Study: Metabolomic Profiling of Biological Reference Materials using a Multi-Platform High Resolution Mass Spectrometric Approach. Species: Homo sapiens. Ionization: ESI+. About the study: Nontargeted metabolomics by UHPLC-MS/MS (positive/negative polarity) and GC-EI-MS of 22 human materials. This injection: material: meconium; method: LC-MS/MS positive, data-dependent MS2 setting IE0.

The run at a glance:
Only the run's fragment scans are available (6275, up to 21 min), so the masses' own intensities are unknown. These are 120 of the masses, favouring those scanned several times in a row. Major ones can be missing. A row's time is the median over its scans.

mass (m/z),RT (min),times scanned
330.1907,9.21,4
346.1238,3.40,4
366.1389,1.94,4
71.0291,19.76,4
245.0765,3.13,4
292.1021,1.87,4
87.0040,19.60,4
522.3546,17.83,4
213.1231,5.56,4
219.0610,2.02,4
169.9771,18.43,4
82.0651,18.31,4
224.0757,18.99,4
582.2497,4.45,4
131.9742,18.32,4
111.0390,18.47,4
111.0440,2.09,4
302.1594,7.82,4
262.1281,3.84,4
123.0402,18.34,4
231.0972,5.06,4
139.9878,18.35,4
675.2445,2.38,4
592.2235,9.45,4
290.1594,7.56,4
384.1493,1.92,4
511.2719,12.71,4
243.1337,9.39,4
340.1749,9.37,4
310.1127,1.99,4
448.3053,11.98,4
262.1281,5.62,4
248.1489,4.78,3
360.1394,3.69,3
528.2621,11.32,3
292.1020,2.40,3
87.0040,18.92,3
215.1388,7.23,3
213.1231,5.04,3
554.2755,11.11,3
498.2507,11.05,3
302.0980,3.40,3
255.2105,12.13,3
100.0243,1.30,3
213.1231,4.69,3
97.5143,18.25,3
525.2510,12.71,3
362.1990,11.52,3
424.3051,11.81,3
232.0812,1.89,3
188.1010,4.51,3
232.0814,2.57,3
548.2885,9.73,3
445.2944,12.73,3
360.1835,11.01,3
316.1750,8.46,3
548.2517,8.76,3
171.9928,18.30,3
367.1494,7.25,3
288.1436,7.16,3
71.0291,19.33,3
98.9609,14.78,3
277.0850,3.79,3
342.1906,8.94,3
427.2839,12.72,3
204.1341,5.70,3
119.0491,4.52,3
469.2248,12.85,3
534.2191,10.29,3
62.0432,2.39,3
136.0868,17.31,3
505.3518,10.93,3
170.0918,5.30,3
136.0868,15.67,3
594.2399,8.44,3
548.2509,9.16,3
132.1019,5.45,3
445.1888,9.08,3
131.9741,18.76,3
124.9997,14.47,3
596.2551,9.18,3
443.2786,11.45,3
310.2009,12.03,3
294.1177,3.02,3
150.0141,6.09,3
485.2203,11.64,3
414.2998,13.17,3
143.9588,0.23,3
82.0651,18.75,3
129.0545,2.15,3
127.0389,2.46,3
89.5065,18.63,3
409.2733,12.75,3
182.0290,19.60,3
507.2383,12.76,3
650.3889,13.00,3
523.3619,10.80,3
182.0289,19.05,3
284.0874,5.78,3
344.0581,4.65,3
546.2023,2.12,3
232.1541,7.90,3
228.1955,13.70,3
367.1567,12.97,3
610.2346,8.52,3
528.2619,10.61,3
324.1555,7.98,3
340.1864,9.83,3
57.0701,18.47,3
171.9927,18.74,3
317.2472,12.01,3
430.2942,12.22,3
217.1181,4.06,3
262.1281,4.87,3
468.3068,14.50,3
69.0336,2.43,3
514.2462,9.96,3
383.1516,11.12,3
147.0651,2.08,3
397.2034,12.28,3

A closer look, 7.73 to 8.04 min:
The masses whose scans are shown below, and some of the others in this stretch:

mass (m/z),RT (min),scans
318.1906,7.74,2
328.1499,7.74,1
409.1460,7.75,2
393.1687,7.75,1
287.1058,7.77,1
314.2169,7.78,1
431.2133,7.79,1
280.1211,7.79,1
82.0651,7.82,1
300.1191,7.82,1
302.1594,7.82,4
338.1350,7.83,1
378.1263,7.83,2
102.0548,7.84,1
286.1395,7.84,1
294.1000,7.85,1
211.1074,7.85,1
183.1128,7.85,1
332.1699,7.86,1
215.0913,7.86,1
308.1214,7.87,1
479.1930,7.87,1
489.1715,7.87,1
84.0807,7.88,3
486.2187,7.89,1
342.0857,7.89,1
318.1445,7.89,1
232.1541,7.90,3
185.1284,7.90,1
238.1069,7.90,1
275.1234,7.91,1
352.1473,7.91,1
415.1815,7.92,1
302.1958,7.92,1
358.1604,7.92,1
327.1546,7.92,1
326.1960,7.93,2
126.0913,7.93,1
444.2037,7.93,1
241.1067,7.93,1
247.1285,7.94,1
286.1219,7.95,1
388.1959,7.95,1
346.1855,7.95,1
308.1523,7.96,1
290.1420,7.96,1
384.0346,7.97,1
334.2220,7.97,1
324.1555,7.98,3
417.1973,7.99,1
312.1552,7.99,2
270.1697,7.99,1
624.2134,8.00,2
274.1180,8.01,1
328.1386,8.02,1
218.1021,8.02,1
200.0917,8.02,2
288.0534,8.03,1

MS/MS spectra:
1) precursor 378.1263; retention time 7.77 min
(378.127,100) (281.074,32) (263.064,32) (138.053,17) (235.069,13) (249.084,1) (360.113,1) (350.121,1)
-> Likely formula C15H21N3O7 ([M+Na]+, ion C15H21N3NaO7+).
Peaks: 378.127 C15H21N3NaO7+ (precursor); 281.074 C10H14N2NaO6+; 263.064 C10H12N2NaO5+; 235.069 C9H12N2NaO4+; 138.053 C5H9NNaO2+
Structure candidates for C15H21N3O7 [M+Na]+, most likely first: O=C(O)CCC(NC(=O)C1CCC(=O)N1)C(=O)N1CCCC1C(=O)O (in silico), p=0.20; not listed, p=0.80

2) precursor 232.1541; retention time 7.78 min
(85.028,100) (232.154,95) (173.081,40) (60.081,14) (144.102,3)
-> [M]+ of CAR 4:0, C11H22NO4; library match, given at the level the spectrum supports.
Peaks: 232.154 C11H22NO4+ (precursor); 173.081 C8H13O4+; 144.102 C7H14NO2+; 85.028 C4H5O2+; 60.081 C3H10N+

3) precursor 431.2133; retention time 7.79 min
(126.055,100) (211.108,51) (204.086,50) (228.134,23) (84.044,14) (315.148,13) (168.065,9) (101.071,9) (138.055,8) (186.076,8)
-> Best ion formula, uncertain: C18H31N4O8+.
Peaks: 228.134 C10H18N3O3+; 211.108 C10H15N2O3+; 204.086 C8H14NO5+; 186.076 C8H12NO4+; 168.065 C8H10NO3+; 138.055 C7H8NO2+; 126.055 C6H8NO2+; 101.071 C4H9N2O+; 84.044 C4H6NO+

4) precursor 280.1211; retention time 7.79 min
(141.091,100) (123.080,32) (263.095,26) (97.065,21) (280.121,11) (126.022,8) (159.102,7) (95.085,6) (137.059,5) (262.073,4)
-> The ion is C11H22NO5S+. Likely class: Carboxylic acids and derivatives.
Peaks: 280.121 C11H22NO5S+ (precursor); 263.095 C11H19O5S+; 159.102 C8H15O3+; 141.091 C8H13O2+; 137.059 C8H9O2+; 126.022 C2H8NO3S+; 123.080 C8H11O+; 97.065 C6H9O+; 95.085 C7H11+

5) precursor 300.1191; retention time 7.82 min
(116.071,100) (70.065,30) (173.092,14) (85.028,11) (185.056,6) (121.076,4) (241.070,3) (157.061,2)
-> Likely formula C12H17N3O6 ([M+H]+, ion C12H18N3O6+). Likely class: Carboxylic acids and derivatives.
Peaks: 185.056 C7H9N2O4+; 173.092 C7H13N2O3+; 121.076 C7H9N2+; 116.071 C5H10NO2+; 85.028 C4H5O2+; 70.065 C4H8N+

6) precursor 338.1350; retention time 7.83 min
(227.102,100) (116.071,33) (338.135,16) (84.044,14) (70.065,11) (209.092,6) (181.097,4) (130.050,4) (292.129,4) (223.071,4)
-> The ion is C15H20N3O6+.
Peaks: 338.135 C15H20N3O6+ (precursor); 227.102 C10H15N2O4+; 209.092 C10H13N2O3+; 181.097 C9H13N2O2+; 130.050 C5H8NO3+; 116.071 C5H10NO2+; 84.044 C4H6NO+; 70.065 C4H8N+

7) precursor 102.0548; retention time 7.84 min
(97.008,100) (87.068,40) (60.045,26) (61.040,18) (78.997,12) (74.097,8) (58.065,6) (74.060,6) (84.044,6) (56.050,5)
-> Likely formula C4H7NO2 ([M+H]+, ion C4H8NO2+).

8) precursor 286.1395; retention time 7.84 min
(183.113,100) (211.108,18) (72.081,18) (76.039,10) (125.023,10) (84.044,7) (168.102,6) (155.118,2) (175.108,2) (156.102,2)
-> The ion is C12H20N3O5+.
Peaks: 211.108 C10H15N2O3+; 183.113 C9H15N2O2+; 168.102 C9H14NO2+; 125.023 C6H5O3+; 84.044 C4H6NO+; 76.039 C2H6NO2+; 72.081 C4H10N+
Structure candidates for C12H21N3O6 [M+H-H2O]+, most likely first: Glu-Val-Gly, CC(C)C(NC(=O)C(N)CCC(=O)O)C(=O)NCC(=O)O, p=0.19; not listed, p=0.81

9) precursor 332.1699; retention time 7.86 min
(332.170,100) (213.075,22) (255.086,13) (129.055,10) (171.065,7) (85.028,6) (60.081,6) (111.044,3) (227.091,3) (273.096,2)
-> Likely the lipid CAR 8:2;O3 (C15H25NO7, [M+H]+).
Peaks: 332.170 C15H26NO7+ (precursor); 273.096 C12H17O7+; 255.086 C12H15O6+; 227.091 C11H15O5+; 213.075 C10H13O5+; 171.065 C8H11O4+; 129.055 C6H9O3+; 111.044 C6H7O2+; 85.028 C4H5O2+; 60.081 C3H10N+

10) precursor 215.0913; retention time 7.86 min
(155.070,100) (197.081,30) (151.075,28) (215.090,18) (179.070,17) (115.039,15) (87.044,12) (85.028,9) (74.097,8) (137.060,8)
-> The ion is C10H15O5+.
Peaks: 215.090 C10H15O5+ (precursor); 197.081 C10H13O4+; 179.070 C10H11O3+; 155.070 C8H11O3+; 151.075 C9H11O2+; 137.060 C8H9O2+; 115.039 C5H7O3+; 87.044 C4H7O2+; 85.028 C4H5O2+

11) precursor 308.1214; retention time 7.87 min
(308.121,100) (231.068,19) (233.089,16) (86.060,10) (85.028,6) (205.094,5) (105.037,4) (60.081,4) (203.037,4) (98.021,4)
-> Likely formula C12H19N3O5 ([M+Na]+, ion C12H19N3NaO5+).
Peaks: 308.121 C12H19N3NaO5+ (precursor); 233.089 C10H14N2NaO3+; 205.094 C9H14N2NaO2+; 98.021 C2H5NNaO2+; 86.060 C4H8NO+; 85.028 C4H5O2+; 60.081 C3H10N+
Structure candidates for C12H19N3O5 [M+Na]+, most likely first: CC(C)C(NC(=O)C1CCC(=O)N1)C(=O)NCC(=O)O (in silico), p=0.12; not listed, p=0.88

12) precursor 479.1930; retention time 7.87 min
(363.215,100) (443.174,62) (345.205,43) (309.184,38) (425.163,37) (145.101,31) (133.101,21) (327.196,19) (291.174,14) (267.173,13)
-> Neutral losses: 2 H2O to 443.174, 3 H2O to 425.163. Low-mass fragments fit 145.101 C11H13+, 133.101 C10H13+. Formula: undetermined. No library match.

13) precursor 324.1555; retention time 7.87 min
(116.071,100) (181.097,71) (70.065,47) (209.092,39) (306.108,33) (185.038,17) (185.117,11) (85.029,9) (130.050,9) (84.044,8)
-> Likely formula C15H21N3O5 ([M+H]+, ion C15H22N3O5+).
Peaks: 209.092 C10H13N2O3+; 185.117 C10H17O3+; 181.097 C9H13N2O2+; 130.050 C5H8NO3+; 116.071 C5H10NO2+; 85.029 C4H5O2+; 84.044 C4H6NO+; 70.065 C4H8N+
Structure candidates, most likely first: O=C1CCC(C(=O)N2CCCC2C(=O)N2CCCC2C(=O)O)N1 as [M+H]+ (in silico), p=0.23; Glu-Pro-Pro, NC(CCC(=O)O)C(=O)N1CCCC1C(=O)N1CCCC1C(=O)O as [M+H-H2O]+, p=0.05; not listed, p=0.72

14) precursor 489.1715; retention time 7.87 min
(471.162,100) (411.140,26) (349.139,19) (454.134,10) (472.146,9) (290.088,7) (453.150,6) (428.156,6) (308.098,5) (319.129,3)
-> Neutral losses: H2O to 471.162. Tentative formulas, best first: C20H29N2O12+ 0.79. Top candidate: [M+H]+ of C20H28N2O12. Under C20H29N2O12+: fragments: 472.146 C20H26NO12+, 471.162 C20H27N2O11+, 454.134 C20H24NO11+, 453.150 C20H25N2O10+, 428.156 C19H26NO10+, 411.140 C18H23N2O9+, 349.139 C17H21N2O6+, 308.098 C11H18NO9+, 290.088 C11H16NO8+. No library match.

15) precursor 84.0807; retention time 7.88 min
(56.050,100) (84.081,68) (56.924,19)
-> Likely formula C5H9N ([M+H]+, ion C5H10N+). A better scan would help confirm this.
Peaks: 84.081 C5H10N+ (precursor); 56.050 C3H6N+
Structure candidates for C5H9N [M+H]+, most likely first: Pentanenitrile, CCCCC#N, p=0.31; 2-Methylbutyronitrile, CCC(C)C#N, p=0.05; 1-methyl-1-azaspiro[2.2]pentane, CN1CC12CC2, p=0.03; not listed, p=0.61

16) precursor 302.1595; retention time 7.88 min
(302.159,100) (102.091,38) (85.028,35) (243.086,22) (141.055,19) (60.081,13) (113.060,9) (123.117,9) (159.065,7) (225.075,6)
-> CAR 7:2;O2, C14H23NO6, [M+H]+; acylcarnitine by its class-specific fragments.
Peaks: 302.159 C14H24NO6+ (precursor); 243.086 C11H15O6+; 225.075 C11H13O5+; 159.065 C7H11O4+; 141.055 C7H9O3+; 123.117 C9H15+; 113.060 C6H9O2+; 102.091 C5H12NO+; 85.028 C4H5O2+; 60.081 C3H10N+

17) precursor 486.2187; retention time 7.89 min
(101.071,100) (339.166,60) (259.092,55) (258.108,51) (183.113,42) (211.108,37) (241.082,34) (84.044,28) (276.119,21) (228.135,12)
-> Likely formula C20H31N5O9 ([M+H]+, ion C20H32N5O9+). Likely class: Polypeptides.
Peaks: 276.119 C10H18N3O6+; 259.092 C10H15N2O6+; 258.108 C10H16N3O5+; 241.082 C10H13N2O5+; 228.135 C10H18N3O3+; 211.108 C10H15N2O3+; 183.113 C9H15N2O2+; 101.071 C4H9N2O+; 84.044 C4H6NO+
Structure candidates for C20H31N5O9 [M+H]+, most likely first: CC(C)C(NC(=O)C1CCC(=O)N1)C(=O)NC(CCC(N)=O)C(=O)NC(CCC(=O)O)C(=O)O (in silico), p=0.20; CCCC(NC(=O)C1CCC(=O)N1)C(=O)NC(CCC(N)=O)C(=O)NC(CCC(=O)O)C(=O)O (in silico), p=0.03; not listed, p=0.77

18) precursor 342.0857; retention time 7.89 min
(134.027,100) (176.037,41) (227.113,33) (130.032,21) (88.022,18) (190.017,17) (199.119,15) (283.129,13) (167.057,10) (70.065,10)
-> Low-mass fragments fit 70.065 C4H8N+. Formula: undetermined. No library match.

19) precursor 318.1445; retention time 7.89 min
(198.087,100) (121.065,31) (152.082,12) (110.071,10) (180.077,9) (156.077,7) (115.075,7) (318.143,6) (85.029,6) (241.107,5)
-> Likely formula C16H19N3O4 ([M+H]+, ion C16H20N3O4+). Likely class: Carboxylic acids and derivatives.
Peaks: 318.143 C16H20N3O4+ (precursor); 198.087 C8H12N3O3+; 180.077 C8H10N3O2+; 156.077 C6H10N3O2+; 152.082 C7H10N3O+; 121.065 C8H9O+; 115.075 C6H11O2+; 110.071 C5H8N3+; 85.029 C4H5O2+

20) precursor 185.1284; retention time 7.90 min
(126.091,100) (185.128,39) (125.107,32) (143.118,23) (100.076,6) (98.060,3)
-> The ion is C9H17N2O2+. Likely class: Pyrrolidines.
Peaks: 185.128 C9H17N2O2+ (precursor); 143.118 C7H15N2O+; 126.091 C7H12NO+; 125.107 C7H13N2+; 100.076 C5H10NO+

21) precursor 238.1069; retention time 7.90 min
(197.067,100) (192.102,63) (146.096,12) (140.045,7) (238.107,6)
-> The ion is C12H16NO4+.

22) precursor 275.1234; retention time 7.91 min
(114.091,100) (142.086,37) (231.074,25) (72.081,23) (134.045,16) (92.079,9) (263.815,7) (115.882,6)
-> Likely formula C11H18N2O6 ([M+H]+, ion C11H19N2O6+). Likely class: Carboxylic acids and derivatives.
Peaks: 231.074 C9H13NO6+•; 142.086 C7H12NO2+; 134.045 C4H8NO4+; 114.091 C6H12NO+; 72.081 C4H10N+

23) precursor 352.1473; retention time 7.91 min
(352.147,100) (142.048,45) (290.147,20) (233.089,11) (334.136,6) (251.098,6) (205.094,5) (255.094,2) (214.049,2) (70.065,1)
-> Likely formula C14H23N3O6 ([M+Na]+, ion C14H23N3NaO6+).
Peaks: 352.147 C14H23N3NaO6+ (precursor); 334.136 C14H21N3NaO5+; 290.147 C13H21N3NaO3+; 255.094 C9H16N2NaO5+; 233.089 C10H14N2NaO3+; 214.049 C12H8NO3+; 205.094 C9H14N2NaO2+; 142.048 C4H9NNaO3+

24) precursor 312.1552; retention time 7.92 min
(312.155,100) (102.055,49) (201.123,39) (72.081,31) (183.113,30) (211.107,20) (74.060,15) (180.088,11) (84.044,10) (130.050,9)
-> The ion is C14H22N3O5+.
Peaks: 312.155 C14H22N3O5+ (precursor); 211.107 C10H15N2O3+; 201.123 C9H17N2O3+; 183.113 C9H15N2O2+; 130.050 C5H8NO3+; 102.055 C4H8NO2+; 84.044 C4H6NO+; 74.060 C3H8NO+; 72.081 C4H10N+
Structure candidates for C14H25N3O7 [M+H-2H2O]+, most likely first: Glu-Val-Thr, CC(C)C(NC(=O)C(N)CCC(=O)O)C(=O)NC(C(=O)O)C(C)O, p=0.10; not listed, p=0.90

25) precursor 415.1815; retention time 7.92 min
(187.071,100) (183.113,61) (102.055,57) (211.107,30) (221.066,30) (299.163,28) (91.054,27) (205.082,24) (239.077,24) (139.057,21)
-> Low-mass fragments fit 102.055 C4H8NO2+, 91.054 C7H7+. Often a marker: 91.054 (benzyl or tropylium); isomers are possible. Formula: undetermined. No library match.

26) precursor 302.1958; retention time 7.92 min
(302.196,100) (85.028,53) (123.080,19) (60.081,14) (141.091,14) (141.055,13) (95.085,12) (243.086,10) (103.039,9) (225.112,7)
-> Fragments are those of a acylcarnitine. Mass fits CAR 8:1;O, C15H27NO5, as [M+H]+.
Peaks: 302.196 C15H28NO5+ (precursor); 225.112 C12H17O4+; 141.091 C8H13O2+; 141.055 C7H9O3+; 123.080 C8H11O+; 103.039 C4H7O3+; 95.085 C7H11+; 85.028 C4H5O2+; 60.081 C3H10N+

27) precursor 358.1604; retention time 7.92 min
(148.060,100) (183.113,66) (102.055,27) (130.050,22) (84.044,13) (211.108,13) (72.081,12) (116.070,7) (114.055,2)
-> The ion is C15H24N3O7+.
Peaks: 211.108 C10H15N2O3+; 183.113 C9H15N2O2+; 148.060 C5H10NO4+; 130.050 C5H8NO3+; 116.070 C5H10NO2+; 102.055 C4H8NO2+; 84.044 C4H6NO+; 72.081 C4H10N+
Structure candidates for C15H25N3O8 [M+H-H2O]+, most likely first: Glu-Val-Glu, CC(C)C(NC(=O)C(N)CCC(=O)O)C(=O)NC(CCC(=O)O)C(=O)O, p=0.10; not listed, p=0.90

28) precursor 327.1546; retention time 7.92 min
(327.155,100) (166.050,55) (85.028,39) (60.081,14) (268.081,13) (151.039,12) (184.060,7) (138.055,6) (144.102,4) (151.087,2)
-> Likely formula C15H22N2O6 ([M+H]+, ion C15H23N2O6+).
Peaks: 327.155 C15H23N2O6+ (precursor); 268.081 C12H14NO6+; 184.060 C8H10NO4+; 166.050 C8H8NO3+; 151.039 C8H7O3+; 144.102 C7H14NO2+; 138.055 C7H8NO2+; 85.028 C4H5O2+; 60.081 C3H10N+

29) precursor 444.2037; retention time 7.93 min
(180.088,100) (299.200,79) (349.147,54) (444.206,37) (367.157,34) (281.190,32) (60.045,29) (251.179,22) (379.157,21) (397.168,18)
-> Low-mass fragments fit 60.045 C2H6NO+. Formula: undetermined. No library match.

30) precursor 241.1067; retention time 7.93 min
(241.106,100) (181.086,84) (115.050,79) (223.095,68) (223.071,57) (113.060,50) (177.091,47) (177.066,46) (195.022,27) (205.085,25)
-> Likely formula C12H16O5 ([M+H]+, ion C12H17O5+).
Peaks: 241.106 C12H17O5+ (precursor); 223.095 C12H15O4+; 205.085 C12H13O3+; 181.086 C10H13O3+; 177.091 C11H13O2+; 113.060 C6H9O2+
Structure candidates for C12H16O5 [M+H]+, most likely first: 2-carboxyethyl-5-furanpentanoic acid, O=C(O)CCCCc1ccc(CCC(=O)O)o1, p=0.36; O=C(O)CC1CCC2OC3CC2(CC2OC23)O1, p=0.06; O=C(O)CC1CCC2OC3CC2(CCC3=O)O1, p=0.04; not listed, p=0.54

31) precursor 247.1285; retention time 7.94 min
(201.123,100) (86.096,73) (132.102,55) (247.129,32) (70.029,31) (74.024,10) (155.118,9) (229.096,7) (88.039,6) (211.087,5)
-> Likely formula C10H18N2O5 ([M+H]+, ion C10H19N2O5+).
Peaks: 247.129 C10H19N2O5+ (precursor); 201.123 C9H17N2O3+; 155.118 C8H15N2O+; 132.102 C6H14NO2+; 88.039 C3H6NO2+; 86.096 C5H12N+; 74.024 C2H4NO2+; 70.029 C3H4NO+
Structure candidates for C10H18N2O5 [M+H]+, most likely first: beta-Aspartylleucine, CC(C)CC(NC(=O)CC(N)C(=O)O)C(=O)O, p=0.43; Asp-Ile, CCC(C)C(NC(=O)C(N)CC(=O)O)C(=O)O, p=0.03; not listed, p=0.54

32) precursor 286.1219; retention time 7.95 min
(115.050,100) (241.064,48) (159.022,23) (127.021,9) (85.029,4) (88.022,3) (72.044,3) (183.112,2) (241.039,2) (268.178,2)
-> Best ion formula, uncertain: C12H20N3O3S+.
Peaks: 241.064 C10H13N2O3S+; 159.022 C5H7N2O2S+; 127.021 C6H7OS+; 115.050 C4H7N2O2+

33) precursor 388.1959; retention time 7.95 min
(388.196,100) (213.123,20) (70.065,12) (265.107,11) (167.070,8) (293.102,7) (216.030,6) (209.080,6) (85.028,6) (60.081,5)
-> Low-mass fragments fit 85.028 C4H5O2+, 70.065 C4H8N+, 60.081 C3H10N+. Often a marker: 85.028 (the acylcarnitine marker), 70.065 (proline immonium); isomers are possible. Formula: undetermined. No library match.

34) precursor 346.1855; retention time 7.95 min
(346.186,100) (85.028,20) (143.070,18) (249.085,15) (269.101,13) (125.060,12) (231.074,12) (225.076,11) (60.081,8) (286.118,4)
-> Best ion formula, uncertain: C16H28NO7+.
Peaks: 346.186 C16H28NO7+ (precursor); 269.101 C13H17O6+; 231.074 C9H13NO6+•; 143.070 C7H11O3+; 125.060 C7H9O2+; 85.028 C4H5O2+; 60.081 C3H10N+

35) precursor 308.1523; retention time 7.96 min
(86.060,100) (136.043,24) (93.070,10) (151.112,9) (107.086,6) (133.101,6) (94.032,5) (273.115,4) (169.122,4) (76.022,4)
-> Best ion formula, uncertain: C13H26NO5S+.
Peaks: 273.115 C13H21O4S+; 169.122 C10H17O2+; 151.112 C10H15O+; 136.043 C4H10NO2S+; 133.101 C10H13+; 107.086 C8H11+; 94.032 C2H8NOS+; 93.070 C7H9+; 86.060 C4H8NO+; 76.022 C2H6NS+

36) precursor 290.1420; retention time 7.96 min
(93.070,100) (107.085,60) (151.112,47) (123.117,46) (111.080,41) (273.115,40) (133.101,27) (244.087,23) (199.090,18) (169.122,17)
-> The ion is C13H24NO4S+.
Peaks: 273.115 C13H21O4S+; 169.122 C10H17O2+; 151.112 C10H15O+; 133.101 C10H13+; 123.117 C9H15+; 111.080 C7H11O+; 107.085 C8H11+; 93.070 C7H9+

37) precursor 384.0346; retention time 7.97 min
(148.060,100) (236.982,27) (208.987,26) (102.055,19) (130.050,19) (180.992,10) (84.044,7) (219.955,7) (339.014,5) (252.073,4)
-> Low-mass fragments fit 130.050 C5H8NO3+, 102.055 C4H8NO2+, 84.044 C4H6NO+. Tentative formulas, best first: C10H16N3O9P2+ 0.15; C10H14N3O11S+ 0.09. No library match.

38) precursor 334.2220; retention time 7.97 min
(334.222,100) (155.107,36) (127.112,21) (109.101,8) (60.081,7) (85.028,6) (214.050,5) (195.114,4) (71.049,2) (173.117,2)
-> Tentative formulas, best first: C16H32NO6+ 0.66. Under C16H32NO6+: peaks explained: 173.117 C9H17O3+, 155.107 C9H15O2+, 127.112 C8H15O+, 109.101 C8H13+, 85.028 C4H5O2+, 71.049 C4H7O+. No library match.

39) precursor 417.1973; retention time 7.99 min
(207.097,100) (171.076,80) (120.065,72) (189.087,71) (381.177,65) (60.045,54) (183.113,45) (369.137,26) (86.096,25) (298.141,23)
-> Likely formula C17H28N4O8 ([M+H]+, ion C17H29N4O8+).
Peaks: 381.177 C17H25N4O6+; 298.141 C13H20N3O5+; 207.097 C7H15N2O5+; 189.087 C7H13N2O4+; 183.113 C9H15N2O2+; 171.076 C7H11N2O3+; 120.065 C4H10NO3+; 86.096 C5H12N+; 60.045 C2H6NO+

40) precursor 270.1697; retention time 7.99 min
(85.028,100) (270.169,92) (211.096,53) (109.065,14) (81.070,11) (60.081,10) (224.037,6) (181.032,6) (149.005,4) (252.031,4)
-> Level 3: CAR 7:2 | C14H23NO4 | [M+H]+.
Peaks: 270.169 C14H24NO4+ (precursor); 211.096 C11H15O4+; 109.065 C7H9O+; 85.028 C4H5O2+; 81.070 C6H9+; 60.081 C3H10N+

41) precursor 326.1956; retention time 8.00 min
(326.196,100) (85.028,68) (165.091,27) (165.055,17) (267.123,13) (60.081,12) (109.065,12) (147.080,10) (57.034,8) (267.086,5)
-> acylcarnitine; CAR 10:3;O; C17H27NO5; [M+H]+. The places of the oxygens and of any double bond are not determined.
Peaks: 326.196 C17H28NO5+ (precursor); 267.123 C14H19O5+; 165.091 C10H13O2+; 165.055 C9H9O3+; 147.080 C10H11O+; 109.065 C7H9O+; 85.028 C4H5O2+; 60.081 C3H10N+; 57.034 C3H5O+

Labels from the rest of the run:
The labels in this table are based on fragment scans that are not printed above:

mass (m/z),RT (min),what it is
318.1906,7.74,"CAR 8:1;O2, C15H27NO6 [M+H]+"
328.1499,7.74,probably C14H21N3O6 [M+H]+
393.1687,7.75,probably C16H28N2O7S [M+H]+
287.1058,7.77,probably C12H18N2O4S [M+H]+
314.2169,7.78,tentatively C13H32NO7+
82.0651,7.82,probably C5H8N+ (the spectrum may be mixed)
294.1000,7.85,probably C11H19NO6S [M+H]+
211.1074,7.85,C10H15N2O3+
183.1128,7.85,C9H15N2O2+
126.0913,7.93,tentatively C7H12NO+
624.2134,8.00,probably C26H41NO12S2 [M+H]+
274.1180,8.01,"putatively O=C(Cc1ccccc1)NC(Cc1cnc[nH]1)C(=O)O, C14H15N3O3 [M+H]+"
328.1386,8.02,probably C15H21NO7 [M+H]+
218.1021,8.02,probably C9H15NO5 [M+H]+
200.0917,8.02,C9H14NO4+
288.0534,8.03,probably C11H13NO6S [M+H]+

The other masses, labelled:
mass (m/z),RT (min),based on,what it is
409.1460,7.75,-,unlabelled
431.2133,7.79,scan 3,tentatively C18H31N4O8+
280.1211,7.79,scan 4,C11H22NO5S+
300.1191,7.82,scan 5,probably C12H17N3O6 [M+H]+
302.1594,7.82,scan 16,"CAR 7:2;O2, C14H23NO6 [M+H]+"
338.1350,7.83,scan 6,C15H20N3O6+
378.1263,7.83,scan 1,probably C15H21N3O7 [M+Na]+
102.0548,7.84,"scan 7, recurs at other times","probably C4H7NO2 [M+H]+ (perhaps background, or a peak's tail)"
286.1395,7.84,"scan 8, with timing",probably [M+H]+ of the molecule that gives 308.1214 (C12H19N3O5)
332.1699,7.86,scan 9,"likely CAR 8:2;O3, C15H25NO7 [M+H]+"
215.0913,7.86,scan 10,C10H15O5+
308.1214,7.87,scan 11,probably C12H19N3O5 [M+Na]+
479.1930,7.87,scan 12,unlabelled
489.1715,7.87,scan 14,unlabelled
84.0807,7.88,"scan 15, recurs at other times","probably C5H9N [M+H]+ (perhaps background, or a peak's tail)"
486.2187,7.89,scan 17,probably C20H31N5O9 [M+H]+
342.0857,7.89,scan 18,unlabelled
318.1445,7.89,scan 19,probably C16H19N3O4 [M+H]+
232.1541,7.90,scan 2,"putatively CAR 4:0, C11H22NO4 [M]+"
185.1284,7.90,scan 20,C9H17N2O2+
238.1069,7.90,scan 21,probably C12H16NO4+
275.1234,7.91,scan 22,probably C11H18N2O6 [M+H]+
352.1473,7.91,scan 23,probably C14H23N3O6 [M+Na]+
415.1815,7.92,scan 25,unlabelled
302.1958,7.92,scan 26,"CAR 8:1;O, C15H27NO5 [M+H]+"
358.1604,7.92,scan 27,C15H24N3O7+
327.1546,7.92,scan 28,probably C15H22N2O6 [M+H]+
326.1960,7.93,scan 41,"CAR 10:3;O, C17H27NO5 [M+H]+"
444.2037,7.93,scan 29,unlabelled
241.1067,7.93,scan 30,probably C12H16O5 [M+H]+
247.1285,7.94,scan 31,probably C10H18N2O5 [M+H]+
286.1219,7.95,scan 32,tentatively C12H20N3O3S+
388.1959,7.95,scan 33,unlabelled
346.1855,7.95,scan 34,tentatively C16H28NO7+
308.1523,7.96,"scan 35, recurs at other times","tentatively C13H26NO5S+ (perhaps background, or a peak's tail)"
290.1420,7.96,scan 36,C13H24NO4S+
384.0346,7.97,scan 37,unlabelled
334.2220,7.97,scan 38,unlabelled
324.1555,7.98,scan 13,probably C15H21N3O5 [M+H]+
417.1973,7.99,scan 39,probably C17H28N4O8 [M+H]+
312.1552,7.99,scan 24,C14H22N3O5+
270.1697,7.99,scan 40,"CAR 7:2, C14H23NO4 [M+H]+"

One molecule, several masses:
- At 7.87 min, 2 masses probably come from one molecule, C12H19N3O5: 308.1214 [M+Na]+ and 286.1395 [M+H]+.